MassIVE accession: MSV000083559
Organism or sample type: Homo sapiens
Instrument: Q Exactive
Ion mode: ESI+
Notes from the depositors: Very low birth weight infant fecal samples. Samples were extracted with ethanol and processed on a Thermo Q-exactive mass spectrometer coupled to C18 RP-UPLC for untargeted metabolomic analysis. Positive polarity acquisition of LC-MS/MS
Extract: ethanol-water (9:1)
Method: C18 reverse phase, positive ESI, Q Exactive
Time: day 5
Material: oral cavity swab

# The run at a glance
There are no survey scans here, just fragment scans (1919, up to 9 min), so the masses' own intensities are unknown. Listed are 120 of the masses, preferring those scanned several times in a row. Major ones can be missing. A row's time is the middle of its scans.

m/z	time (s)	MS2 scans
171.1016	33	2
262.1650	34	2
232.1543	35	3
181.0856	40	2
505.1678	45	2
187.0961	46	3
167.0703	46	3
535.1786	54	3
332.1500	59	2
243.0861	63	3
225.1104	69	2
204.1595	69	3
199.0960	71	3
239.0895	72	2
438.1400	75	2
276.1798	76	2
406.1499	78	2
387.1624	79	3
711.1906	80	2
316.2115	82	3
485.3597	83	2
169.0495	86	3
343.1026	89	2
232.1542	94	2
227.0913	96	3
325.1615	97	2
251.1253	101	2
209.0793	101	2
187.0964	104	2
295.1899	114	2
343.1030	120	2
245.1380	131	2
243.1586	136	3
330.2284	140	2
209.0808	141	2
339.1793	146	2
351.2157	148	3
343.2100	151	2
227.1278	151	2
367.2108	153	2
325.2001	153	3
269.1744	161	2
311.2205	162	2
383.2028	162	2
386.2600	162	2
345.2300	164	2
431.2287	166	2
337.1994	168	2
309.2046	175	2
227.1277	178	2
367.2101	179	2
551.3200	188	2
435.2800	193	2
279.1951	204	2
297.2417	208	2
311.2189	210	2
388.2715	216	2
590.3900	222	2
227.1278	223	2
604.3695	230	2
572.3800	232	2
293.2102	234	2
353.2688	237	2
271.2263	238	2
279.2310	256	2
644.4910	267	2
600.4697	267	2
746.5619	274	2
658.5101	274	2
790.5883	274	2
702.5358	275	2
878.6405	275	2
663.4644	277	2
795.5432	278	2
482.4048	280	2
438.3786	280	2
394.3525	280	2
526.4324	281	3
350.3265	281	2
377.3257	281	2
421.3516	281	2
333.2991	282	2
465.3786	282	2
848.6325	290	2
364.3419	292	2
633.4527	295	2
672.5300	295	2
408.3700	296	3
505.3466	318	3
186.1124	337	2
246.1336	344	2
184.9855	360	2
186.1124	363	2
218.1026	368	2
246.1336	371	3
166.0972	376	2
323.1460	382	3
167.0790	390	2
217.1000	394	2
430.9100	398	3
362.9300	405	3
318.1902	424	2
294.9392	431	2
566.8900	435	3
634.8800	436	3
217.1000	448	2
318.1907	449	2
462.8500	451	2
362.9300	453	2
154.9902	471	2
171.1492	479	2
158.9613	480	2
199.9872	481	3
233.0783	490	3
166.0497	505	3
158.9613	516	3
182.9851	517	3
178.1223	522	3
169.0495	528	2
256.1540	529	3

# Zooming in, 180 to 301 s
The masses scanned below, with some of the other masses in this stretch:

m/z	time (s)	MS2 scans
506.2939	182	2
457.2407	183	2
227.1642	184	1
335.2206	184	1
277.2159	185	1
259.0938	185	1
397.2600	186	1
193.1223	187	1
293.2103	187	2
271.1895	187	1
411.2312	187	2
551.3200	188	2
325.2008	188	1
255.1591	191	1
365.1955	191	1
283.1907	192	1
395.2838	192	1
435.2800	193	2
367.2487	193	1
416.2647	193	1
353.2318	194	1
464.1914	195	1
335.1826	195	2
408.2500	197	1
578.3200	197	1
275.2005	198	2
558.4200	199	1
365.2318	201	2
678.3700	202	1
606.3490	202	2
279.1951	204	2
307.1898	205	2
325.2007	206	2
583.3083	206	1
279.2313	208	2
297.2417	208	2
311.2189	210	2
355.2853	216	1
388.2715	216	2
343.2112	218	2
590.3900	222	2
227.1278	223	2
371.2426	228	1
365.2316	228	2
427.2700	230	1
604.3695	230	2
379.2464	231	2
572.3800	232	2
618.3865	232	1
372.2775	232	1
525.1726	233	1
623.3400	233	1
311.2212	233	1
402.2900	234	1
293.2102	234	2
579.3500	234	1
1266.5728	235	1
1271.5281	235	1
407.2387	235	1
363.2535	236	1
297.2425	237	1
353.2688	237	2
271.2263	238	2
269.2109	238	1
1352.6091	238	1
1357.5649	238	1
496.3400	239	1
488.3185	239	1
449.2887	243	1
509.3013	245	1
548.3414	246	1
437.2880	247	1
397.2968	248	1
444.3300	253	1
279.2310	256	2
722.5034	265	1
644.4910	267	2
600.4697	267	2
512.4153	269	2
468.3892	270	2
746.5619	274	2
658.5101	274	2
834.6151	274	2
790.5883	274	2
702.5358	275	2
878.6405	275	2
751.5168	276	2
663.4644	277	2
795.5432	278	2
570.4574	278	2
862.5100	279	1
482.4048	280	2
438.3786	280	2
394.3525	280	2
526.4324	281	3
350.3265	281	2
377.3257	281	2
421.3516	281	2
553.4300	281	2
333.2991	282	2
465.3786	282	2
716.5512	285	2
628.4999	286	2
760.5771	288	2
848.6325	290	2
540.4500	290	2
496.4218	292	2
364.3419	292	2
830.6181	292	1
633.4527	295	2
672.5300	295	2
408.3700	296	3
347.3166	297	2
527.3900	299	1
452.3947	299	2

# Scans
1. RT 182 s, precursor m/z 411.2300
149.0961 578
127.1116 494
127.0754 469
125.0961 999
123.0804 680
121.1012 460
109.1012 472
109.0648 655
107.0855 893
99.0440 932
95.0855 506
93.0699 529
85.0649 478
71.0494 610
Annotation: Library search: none. Tentative formulas, best first: C29H31O2+, score 0.14. Fragments with one fitting formula: 109.1012 C8H13+, 107.0855 C8H11+, 95.0855 C7H11+, 93.0699 C7H9+, 71.0494 C4H7O+.

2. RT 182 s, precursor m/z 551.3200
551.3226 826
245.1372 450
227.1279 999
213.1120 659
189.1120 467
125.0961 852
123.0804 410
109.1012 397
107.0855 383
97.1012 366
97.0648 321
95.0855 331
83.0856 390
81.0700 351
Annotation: Tentative composition C30H47O9+. Another ion of the same compound would help confirm this.

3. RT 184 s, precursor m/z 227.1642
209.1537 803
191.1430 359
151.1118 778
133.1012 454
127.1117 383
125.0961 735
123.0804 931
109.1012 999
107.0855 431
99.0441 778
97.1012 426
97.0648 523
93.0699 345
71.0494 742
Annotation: Assigned ions: 209.1537 C13H21O2+, 151.1118 C10H15O+, 109.1012 C8H13+. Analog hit: 7-methylidene-10-oxo-4-propan-2-ylundec-5-enoic acid | C=C(C=CC(CCC(=O)O)C(C)C)CCC(C)=O | [M+H]+ | delta -26.0157 | -C2H2. Ion C13H23O3+, neutral C13H22O3. The link is tentative.

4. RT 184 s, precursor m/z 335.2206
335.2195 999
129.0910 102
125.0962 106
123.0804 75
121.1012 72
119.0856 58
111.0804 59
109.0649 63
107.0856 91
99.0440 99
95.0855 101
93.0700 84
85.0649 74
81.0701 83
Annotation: Assigned product ions: 99.0440 C5H7O2+, 95.0855 C7H11+. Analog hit: FA 18:3;O2 | [M+H-H2O]+ | delta +42.0106 | +C2H2O. That gives C20H31O4+. The link is tentative.

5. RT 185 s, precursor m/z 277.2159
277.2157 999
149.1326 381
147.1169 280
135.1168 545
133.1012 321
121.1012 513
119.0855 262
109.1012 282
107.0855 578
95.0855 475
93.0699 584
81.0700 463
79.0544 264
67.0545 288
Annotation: Ion formula C18H29O2+; adduct and structure open.

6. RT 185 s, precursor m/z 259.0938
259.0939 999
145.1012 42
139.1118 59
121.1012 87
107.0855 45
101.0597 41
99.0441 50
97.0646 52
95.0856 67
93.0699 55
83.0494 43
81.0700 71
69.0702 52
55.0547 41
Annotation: Peaks explained: 139.1118 C9H15O+, 95.0856 C7H11+, 93.0699 C7H9+, 81.0700 C6H9+. C13H16NaO4+; most likely C13H16O4 as [M+Na]+. No structure assigned.

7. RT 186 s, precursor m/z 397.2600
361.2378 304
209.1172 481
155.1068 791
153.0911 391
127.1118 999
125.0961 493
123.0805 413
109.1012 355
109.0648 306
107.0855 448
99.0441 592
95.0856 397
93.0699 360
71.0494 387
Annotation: Ion formula C22H37O6+; adduct and structure open. Another ion of the same compound would help confirm this.

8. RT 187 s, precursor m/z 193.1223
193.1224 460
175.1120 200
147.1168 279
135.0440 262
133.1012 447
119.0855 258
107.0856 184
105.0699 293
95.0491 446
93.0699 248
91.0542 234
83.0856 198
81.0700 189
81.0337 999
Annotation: Assigned product ions: 147.1168 C11H15+, 135.0440 C8H7O2+, 133.1012 C10H13+, 105.0699 C8H9+, 95.0491 C6H7O+, 81.0337 C5H5O+. Ion formula C12H17O2+; adduct and structure open.

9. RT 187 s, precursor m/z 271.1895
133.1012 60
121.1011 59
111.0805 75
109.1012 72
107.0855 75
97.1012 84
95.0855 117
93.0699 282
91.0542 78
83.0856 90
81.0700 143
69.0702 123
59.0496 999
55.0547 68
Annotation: Peaks explained: 93.0699 C7H9+, 81.0700 C6H9+, 59.0496 C3H7O+. C15H27O4+; most likely C15H26O4 as [M+H]+. No structure assigned.

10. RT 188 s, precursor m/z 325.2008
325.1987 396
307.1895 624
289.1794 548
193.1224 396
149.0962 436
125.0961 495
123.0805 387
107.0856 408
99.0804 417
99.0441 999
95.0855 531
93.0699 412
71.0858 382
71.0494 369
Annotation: Assigned product ions: 307.1895 C18H27O4+, 99.0441 C5H7O2+. Ion formula C18H29O5+; adduct and structure open.

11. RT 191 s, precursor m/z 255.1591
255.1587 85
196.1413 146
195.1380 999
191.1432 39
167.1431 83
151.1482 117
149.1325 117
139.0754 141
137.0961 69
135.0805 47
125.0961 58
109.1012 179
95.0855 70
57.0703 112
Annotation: Assigned ions: 195.1380 C12H19O2+, 151.1482 C11H19+, 149.1325 C11H17+, 139.0754 C8H11O2+, 109.1012 C8H13+, 57.0703 C4H9+. Ion formula C14H23O4+; adduct and structure open.

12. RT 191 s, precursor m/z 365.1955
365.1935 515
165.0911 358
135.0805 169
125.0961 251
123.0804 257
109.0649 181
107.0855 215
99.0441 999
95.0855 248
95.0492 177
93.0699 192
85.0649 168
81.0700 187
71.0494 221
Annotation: Assigned ions: 165.0911 C10H13O2+, 99.0441 C5H7O2+, 95.0855 C7H11+. Best formula C20H28O6 as [M+H]+; not identified further.

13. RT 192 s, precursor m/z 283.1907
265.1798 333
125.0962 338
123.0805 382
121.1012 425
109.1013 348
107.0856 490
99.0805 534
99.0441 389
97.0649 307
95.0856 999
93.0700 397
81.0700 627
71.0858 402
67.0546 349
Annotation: Fragment formulas: 107.0856 C8H11+, 99.0805 C6H11O+, 95.0856 C7H11+, 93.0700 C7H9+, 81.0700 C6H9+, 71.0858 C5H11+. Ion formula C16H27O4+; adduct and structure open.

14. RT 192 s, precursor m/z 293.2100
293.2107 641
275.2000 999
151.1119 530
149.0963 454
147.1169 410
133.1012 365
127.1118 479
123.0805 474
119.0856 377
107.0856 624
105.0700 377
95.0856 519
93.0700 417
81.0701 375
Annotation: Assigned product ions: 275.2000 C18H27O2+, 151.1119 C10H15O+, 107.0856 C8H11+. Ion formula C18H29O3+; adduct and structure open.

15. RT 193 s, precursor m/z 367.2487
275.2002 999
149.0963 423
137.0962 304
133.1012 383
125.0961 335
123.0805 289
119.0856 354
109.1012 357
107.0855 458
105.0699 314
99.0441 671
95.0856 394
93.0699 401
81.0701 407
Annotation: Peaks explained: 275.2002 C18H27O2+, 133.1012 C10H13+, 107.0855 C8H11+, 95.0856 C7H11+, 93.0699 C7H9+, 81.0701 C6H9+. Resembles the [M+H-H2O]+ spectrum of FA 18:2;O3 (m/z 311.2217); the precursor differs by +C3H4O. That gives C21H35O5+. Treat the relationship as a lead only.

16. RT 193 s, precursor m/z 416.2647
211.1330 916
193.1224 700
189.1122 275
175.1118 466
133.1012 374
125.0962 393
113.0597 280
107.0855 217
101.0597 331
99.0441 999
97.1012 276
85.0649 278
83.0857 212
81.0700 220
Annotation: Fragments: 211.1330 C12H19O3+, 193.1224 C12H17O2+, 175.1118 C12H15O+, 99.0441 C5H7O2+. C21H38NO7+; most likely C21H34O7 as [M+NH4]+. No structure assigned.

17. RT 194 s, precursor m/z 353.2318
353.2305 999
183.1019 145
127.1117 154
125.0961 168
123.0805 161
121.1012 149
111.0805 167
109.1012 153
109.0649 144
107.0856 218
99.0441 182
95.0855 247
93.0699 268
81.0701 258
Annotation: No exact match. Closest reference: Sterebin A, CC(=O)C=CC1C(C)(O)C(O)C(O)C2C(C)(C)CCCC21C ([M+H]+ 311.2217), shifted by +42.0106 (+C2H2O). Likely C20H32O5, observed as [M+H]+. The scaffold is a hypothesis.

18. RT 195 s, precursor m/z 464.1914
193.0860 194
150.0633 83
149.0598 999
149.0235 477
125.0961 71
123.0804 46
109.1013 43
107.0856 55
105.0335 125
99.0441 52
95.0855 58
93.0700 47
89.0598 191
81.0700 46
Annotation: Fragments: 193.0860 C11H13O3+, 149.0598 C9H9O2+, 149.0235 C8H5O3+, 89.0598 C4H9O2+. C23H30NO9+; most likely C23H26O9 as [M+NH4]+. No structure assigned. Class: Benzene and substituted derivatives.
Ranked candidates for C23H26O9 [M+NH4]+:
0.23 O=C(OCCOCCOC(=O)c1ccccc1C(=O)OCCOCCO)c1ccccc1 (in silico)
0.77 not listed

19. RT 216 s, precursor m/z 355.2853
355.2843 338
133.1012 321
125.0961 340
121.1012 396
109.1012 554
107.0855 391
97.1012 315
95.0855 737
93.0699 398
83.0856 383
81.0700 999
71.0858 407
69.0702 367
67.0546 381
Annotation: Fragments: 109.1012 C8H13+, 107.0855 C8H11+, 95.0855 C7H11+, 93.0699 C7H9+, 81.0700 C6H9+, 71.0858 C5H11+. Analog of FA 18:2;O; mass difference +58.0419, +C3H6O. Formula C21H38O4, [M+H]+. The link is tentative.

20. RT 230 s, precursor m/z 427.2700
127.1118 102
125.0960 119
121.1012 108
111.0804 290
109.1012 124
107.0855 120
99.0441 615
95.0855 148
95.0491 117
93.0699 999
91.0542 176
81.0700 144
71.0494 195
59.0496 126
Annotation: Tentative composition C23H39O7+. Another ion of the same compound would help confirm this.

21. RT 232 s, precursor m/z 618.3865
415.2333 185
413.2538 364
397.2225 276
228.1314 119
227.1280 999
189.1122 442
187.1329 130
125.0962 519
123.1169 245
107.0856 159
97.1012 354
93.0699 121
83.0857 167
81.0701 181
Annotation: Fragment formulas: 227.1280 C12H19O4+, 189.1122 C9H17O4+. Tentative composition C31H56NO11+.

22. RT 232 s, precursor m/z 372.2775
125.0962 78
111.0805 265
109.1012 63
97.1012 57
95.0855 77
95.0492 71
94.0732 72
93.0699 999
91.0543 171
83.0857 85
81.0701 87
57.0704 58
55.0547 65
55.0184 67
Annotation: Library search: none. No confident formula. Fragments with one fitting formula: 95.0855 C7H11+, 93.0699 C7H9+, 91.0543 C7H7+, 83.0857 C6H11+, 81.0701 C6H9+.

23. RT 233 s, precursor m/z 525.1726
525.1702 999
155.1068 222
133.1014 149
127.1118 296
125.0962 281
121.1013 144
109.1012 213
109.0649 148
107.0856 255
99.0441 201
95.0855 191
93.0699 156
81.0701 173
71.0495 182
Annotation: C26H30NaO10+; most likely C26H30O10 as [M+Na]+. No structure assigned. Another ion of the same compound would help confirm this.

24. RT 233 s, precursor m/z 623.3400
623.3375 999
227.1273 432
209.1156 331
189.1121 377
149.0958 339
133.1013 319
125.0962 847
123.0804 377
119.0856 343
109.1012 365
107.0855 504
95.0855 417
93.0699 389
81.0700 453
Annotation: C31H52NaO11+; most likely C31H52O11 as [M+Na]+. No structure assigned. A better scan would help confirm this.

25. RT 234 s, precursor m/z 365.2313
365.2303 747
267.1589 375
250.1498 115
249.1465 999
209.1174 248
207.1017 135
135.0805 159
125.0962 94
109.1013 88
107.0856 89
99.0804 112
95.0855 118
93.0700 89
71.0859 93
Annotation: Tentative composition C21H33O5+. A better scan would help confirm this.

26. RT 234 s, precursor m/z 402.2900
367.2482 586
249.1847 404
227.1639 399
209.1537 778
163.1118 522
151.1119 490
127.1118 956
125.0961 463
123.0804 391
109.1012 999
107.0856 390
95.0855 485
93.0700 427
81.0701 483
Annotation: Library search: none. No confident formula. Fragments with one fitting formula: 109.1012 C8H13+, 107.0856 C8H11+, 95.0855 C7H11+, 93.0700 C7H9+, 81.0701 C6H9+.

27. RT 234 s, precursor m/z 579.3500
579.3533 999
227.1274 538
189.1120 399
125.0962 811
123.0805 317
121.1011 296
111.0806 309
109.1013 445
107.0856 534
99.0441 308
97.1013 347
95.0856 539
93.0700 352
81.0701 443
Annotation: Tentative composition C30H52NaO9+. Another ion of the same compound would help confirm this.

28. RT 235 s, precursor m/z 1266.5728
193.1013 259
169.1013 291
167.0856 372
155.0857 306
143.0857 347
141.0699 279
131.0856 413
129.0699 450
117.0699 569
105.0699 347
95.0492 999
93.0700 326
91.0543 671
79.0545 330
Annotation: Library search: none. No confident formula. Fragments with one fitting formula: 143.0857 C11H11+, 131.0856 C10H11+, 129.0699 C10H9+, 117.0699 C9H9+, 91.0543 C7H7+.

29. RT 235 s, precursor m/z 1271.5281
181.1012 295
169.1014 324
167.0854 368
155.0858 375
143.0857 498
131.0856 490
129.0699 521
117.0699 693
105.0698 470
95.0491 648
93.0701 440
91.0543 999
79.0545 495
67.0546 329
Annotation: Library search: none. No confident formula. Fragments with one fitting formula: 143.0857 C11H11+, 129.0699 C10H9+, 117.0699 C9H9+, 91.0543 C7H7+, 79.0545 C6H7+.

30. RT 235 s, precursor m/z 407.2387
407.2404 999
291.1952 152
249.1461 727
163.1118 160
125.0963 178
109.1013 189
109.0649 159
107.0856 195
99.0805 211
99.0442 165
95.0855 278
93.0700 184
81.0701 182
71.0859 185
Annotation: Tentative composition C21H36NaO6+. Another ion of the same compound would help confirm this.

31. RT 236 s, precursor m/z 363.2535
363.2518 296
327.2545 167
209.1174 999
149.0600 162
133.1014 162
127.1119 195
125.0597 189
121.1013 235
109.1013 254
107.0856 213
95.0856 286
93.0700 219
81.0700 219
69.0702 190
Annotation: Fragment formulas: 209.1174 C12H17O3+, 109.1013 C8H13+, 95.0856 C7H11+. C22H35O4+; most likely C22H34O4 as [M+H]+. No structure assigned.

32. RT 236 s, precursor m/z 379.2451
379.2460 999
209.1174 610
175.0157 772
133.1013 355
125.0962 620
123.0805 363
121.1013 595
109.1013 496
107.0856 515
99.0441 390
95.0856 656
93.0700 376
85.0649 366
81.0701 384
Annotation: Tentative composition C22H35O5+. A better scan would help confirm this.

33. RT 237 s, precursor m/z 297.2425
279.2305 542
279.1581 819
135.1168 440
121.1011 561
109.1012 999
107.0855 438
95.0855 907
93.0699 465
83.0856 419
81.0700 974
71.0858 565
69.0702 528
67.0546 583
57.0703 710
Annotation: Tentatively the lipid FA 18:1;O2 (C18H34O4, [M+H-H2O]+).

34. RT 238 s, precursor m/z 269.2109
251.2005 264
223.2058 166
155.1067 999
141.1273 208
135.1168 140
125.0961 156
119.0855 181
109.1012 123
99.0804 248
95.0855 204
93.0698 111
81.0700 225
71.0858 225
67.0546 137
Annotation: Fragments: 251.2005 C16H27O2+, 155.1067 C9H15O2+, 99.0804 C6H11O+, 71.0858 C5H11+. Ion formula C16H29O3+; adduct and structure open.

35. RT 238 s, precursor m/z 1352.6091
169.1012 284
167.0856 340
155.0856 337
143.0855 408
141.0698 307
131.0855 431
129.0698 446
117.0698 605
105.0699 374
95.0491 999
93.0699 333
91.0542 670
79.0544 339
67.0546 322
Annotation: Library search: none. No confident formula. Fragments with one fitting formula: 143.0855 C11H11+, 131.0855 C10H11+, 129.0698 C10H9+, 117.0698 C9H9+, 91.0542 C7H7+.

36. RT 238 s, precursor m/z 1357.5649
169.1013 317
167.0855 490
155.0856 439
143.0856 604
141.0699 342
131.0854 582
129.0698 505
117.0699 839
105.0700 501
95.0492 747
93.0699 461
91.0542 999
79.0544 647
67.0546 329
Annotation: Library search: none. No confident formula. Fragments with one fitting formula: 143.0856 C11H11+, 131.0854 C10H11+, 117.0699 C9H9+, 91.0542 C7H7+, 79.0544 C6H7+.

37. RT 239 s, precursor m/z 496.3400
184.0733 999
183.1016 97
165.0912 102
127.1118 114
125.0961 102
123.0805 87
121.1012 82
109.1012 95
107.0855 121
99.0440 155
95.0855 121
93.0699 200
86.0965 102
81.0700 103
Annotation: Ion formula C24H51NO7P+; adduct and structure open. Class: Glycerophospholipids. A better scan would help confirm this.

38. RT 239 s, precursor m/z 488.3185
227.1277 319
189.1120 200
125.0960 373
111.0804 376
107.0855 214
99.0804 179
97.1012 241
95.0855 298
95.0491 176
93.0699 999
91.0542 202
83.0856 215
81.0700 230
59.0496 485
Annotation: Tentative composition C25H46NO8+. Another ion of the same compound would help confirm this.

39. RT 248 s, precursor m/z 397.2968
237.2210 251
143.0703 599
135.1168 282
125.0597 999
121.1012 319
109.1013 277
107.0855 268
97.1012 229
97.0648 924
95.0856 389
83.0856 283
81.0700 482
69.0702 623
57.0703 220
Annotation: Peaks explained: 125.0597 C7H9O2+, 97.0648 C6H9O+. Tentative composition C23H41O5+.

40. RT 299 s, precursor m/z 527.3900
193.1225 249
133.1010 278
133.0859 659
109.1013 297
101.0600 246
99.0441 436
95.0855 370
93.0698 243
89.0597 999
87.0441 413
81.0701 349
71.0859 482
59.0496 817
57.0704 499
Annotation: Tentative composition C30H55O7+. Another ion of the same compound would help confirm this.

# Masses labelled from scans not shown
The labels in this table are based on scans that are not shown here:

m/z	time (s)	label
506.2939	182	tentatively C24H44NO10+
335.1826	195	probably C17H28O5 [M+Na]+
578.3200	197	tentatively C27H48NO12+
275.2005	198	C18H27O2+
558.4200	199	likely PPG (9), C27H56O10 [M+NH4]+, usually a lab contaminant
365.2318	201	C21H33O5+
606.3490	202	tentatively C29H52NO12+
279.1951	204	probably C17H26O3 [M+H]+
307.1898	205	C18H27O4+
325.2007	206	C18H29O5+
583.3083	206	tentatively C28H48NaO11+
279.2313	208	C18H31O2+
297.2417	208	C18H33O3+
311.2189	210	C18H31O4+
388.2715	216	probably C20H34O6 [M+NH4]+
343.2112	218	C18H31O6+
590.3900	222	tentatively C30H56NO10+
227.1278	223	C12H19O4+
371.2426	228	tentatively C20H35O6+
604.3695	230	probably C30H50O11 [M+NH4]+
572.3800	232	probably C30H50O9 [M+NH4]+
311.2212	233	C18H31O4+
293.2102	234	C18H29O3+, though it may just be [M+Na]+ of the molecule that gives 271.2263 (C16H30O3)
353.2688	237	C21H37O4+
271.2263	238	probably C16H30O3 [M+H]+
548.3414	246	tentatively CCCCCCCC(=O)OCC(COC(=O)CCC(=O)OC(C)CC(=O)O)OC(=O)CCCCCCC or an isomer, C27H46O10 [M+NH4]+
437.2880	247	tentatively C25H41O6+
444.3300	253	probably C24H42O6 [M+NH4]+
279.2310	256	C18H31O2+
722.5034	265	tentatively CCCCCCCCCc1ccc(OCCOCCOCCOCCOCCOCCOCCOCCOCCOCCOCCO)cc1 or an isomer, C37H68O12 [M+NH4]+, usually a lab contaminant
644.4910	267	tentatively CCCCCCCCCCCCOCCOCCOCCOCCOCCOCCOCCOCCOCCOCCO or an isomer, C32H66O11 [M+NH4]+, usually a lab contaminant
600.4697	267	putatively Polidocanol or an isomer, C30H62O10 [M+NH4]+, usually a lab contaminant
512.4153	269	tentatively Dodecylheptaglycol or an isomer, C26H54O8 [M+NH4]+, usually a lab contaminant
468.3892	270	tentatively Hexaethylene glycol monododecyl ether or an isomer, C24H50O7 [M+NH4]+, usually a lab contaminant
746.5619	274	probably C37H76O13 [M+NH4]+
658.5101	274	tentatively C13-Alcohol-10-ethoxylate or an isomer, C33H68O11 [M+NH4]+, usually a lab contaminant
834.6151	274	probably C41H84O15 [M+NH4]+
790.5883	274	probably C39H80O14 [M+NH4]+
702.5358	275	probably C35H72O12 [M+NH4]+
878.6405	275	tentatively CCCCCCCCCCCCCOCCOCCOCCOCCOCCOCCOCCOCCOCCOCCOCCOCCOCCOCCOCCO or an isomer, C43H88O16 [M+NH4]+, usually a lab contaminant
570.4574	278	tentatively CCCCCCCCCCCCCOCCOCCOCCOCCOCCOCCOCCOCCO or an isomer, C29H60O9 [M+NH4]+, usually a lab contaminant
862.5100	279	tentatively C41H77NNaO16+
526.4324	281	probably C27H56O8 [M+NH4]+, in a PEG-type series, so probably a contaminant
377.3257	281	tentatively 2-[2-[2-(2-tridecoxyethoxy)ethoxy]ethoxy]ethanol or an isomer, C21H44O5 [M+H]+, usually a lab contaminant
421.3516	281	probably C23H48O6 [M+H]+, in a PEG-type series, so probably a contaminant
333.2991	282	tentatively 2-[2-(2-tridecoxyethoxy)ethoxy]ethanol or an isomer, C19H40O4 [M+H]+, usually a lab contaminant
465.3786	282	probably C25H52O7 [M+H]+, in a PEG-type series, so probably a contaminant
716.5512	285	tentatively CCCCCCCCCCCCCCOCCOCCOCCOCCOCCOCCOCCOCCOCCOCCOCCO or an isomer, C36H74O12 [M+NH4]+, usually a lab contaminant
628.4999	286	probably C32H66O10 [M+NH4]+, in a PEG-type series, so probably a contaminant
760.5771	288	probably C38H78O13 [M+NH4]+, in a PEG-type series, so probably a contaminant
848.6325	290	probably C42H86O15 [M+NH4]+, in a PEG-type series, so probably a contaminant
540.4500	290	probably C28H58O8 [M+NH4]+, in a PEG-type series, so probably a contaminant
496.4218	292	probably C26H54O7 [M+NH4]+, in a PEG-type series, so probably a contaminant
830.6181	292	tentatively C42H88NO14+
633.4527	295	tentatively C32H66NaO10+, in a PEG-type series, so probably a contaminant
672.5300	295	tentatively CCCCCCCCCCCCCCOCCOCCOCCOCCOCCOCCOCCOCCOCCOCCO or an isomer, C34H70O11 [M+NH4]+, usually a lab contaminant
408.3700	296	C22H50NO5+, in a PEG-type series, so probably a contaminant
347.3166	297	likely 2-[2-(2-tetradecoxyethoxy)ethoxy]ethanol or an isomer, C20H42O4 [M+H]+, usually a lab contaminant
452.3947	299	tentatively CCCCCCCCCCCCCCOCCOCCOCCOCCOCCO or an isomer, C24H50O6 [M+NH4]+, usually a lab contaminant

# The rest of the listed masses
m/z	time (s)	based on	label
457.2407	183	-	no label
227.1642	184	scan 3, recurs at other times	probably C13H22O3 [M+H]+ (perhaps background, or a peak's tail)
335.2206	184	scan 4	C20H31O4+
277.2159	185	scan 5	C18H29O2+
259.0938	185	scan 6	probably C13H16O4 [M+Na]+
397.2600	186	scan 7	probably C22H37O6+
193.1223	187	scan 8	C12H17O2+
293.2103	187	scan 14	C18H29O3+
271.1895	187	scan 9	probably C15H26O4 [M+H]+
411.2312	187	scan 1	no label
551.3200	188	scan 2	tentatively C30H47O9+
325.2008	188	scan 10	C18H29O5+
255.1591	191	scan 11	C14H23O4+
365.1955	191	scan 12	probably C20H28O6 [M+H]+
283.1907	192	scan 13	C16H27O4+
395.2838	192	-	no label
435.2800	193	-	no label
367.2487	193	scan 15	C21H35O5+
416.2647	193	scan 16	probably C21H34O7 [M+NH4]+
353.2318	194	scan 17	probably C20H32O5 [M+H]+
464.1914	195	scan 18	probably C23H26O9 [M+NH4]+
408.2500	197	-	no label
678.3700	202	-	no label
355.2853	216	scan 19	probably C21H38O4 [M+H]+
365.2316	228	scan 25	tentatively C21H33O5+
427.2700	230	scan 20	tentatively C23H39O7+
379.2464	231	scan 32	tentatively C22H35O5+
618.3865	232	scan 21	tentatively C31H56NO11+
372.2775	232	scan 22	no label
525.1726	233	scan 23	probably C26H30O10 [M+Na]+
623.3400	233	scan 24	probably C31H52O11 [M+Na]+
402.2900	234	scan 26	no label
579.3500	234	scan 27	tentatively C30H52NaO9+
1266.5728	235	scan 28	no label
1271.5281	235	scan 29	no label
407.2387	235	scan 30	tentatively C21H36NaO6+
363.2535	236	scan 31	probably C22H34O4 [M+H]+
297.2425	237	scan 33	tentatively FA 18:1;O2, C18H34O4 [M+H-H2O]+
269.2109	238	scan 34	C16H29O3+
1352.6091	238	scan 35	no label
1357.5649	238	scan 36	no label
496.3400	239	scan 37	probably C24H51NO7P+
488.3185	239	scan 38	tentatively C25H46NO8+
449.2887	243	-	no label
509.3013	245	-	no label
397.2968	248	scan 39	tentatively C23H41O5+
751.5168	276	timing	probably [M+Na]+ of the molecule that gives 746.5619 (C37H76O13)
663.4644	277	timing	probably [M+Na]+ of the molecule that gives 658.5101 (tentatively C13-Alcohol-10-ethoxylate or an isomer), usually a lab contaminant
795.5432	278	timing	probably [M+Na]+ of the molecule that gives 790.5883 (C39H80O14)
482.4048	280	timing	probably [M+NH4]+ of the molecule that gives 465.3786 (C25H52O7), in a PEG-type series, so probably a contaminant
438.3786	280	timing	probably [M+NH4]+ of the molecule that gives 421.3516 (C23H48O6), in a PEG-type series, so probably a contaminant
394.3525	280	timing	probably [M+NH4]+ of the molecule that gives 377.3257 (C21H44O5), usually a lab contaminant
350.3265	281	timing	probably [M+NH4]+ of the molecule that gives 333.2991 (tentatively 2-[2-(2-tridecoxyethoxy)ethoxy]ethanol or an isomer), usually a lab contaminant
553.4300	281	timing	probably [M+H]+ of the molecule that gives 570.4574 (tentatively CCCCCCCCCCCCCOCCOCCOCCOCCOCCOCCOCCOCCO or an isomer), usually a lab contaminant
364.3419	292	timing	probably [M+NH4]+ of the molecule that gives 347.3166 (likely 2-[2-(2-tetradecoxyethoxy)ethoxy]ethanol or an isomer), usually a lab contaminant
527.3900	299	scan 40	tentatively C30H55O7+

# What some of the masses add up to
- At 274 s, 2 masses probably come from one molecule, C37H76O13: 746.5619 [M+NH4]+ and 751.5168 [M+Na]+.
- At 274 s, 2 masses probably come from one molecule, tentatively C13-Alcohol-10-ethoxylate or an isomer (C33H68O11), usually a lab contaminant: 658.5101 [M+NH4]+ and 663.4644 [M+Na]+.
- At 274 s, 2 masses probably come from one molecule, C39H80O14: 790.5883 [M+NH4]+ and 795.5432 [M+Na]+.
- At 278 s, 2 masses probably come from one molecule, tentatively CCCCCCCCCCCCCOCCOCCOCCOCCOCCOCCOCCOCCO or an isomer (C29H60O9), usually a lab contaminant: 570.4574 [M+NH4]+ and 553.4300 [M+H]+.
- At 281 s, 2 masses probably come from one molecule, tentatively 2-[2-[2-(2-tridecoxyethoxy)ethoxy]ethoxy]ethanol or an isomer (C21H44O5), usually a lab contaminant: 377.3257 [M+H]+ and 394.3525 [M+NH4]+.
- At 281 s, 2 masses probably come from one molecule, C23H48O6, in a PEG-type series, so probably a contaminant: 421.3516 [M+H]+ and 438.3786 [M+NH4]+.
- At 282 s, 2 masses probably come from one molecule, tentatively 2-[2-(2-tridecoxyethoxy)ethoxy]ethanol or an isomer (C19H40O4), usually a lab contaminant: 333.2991 [M+H]+ and 350.3265 [M+NH4]+.
- At 282 s, 2 masses probably come from one molecule, C25H52O7, in a PEG-type series, so probably a contaminant: 465.3786 [M+H]+ and 482.4048 [M+NH4]+.
- At 297 s, 2 masses probably come from one molecule, likely 2-[2-(2-tetradecoxyethoxy)ethoxy]ethanol or an isomer (C20H42O4), usually a lab contaminant: 347.3166 [M+H]+ and 364.3419 [M+NH4]+.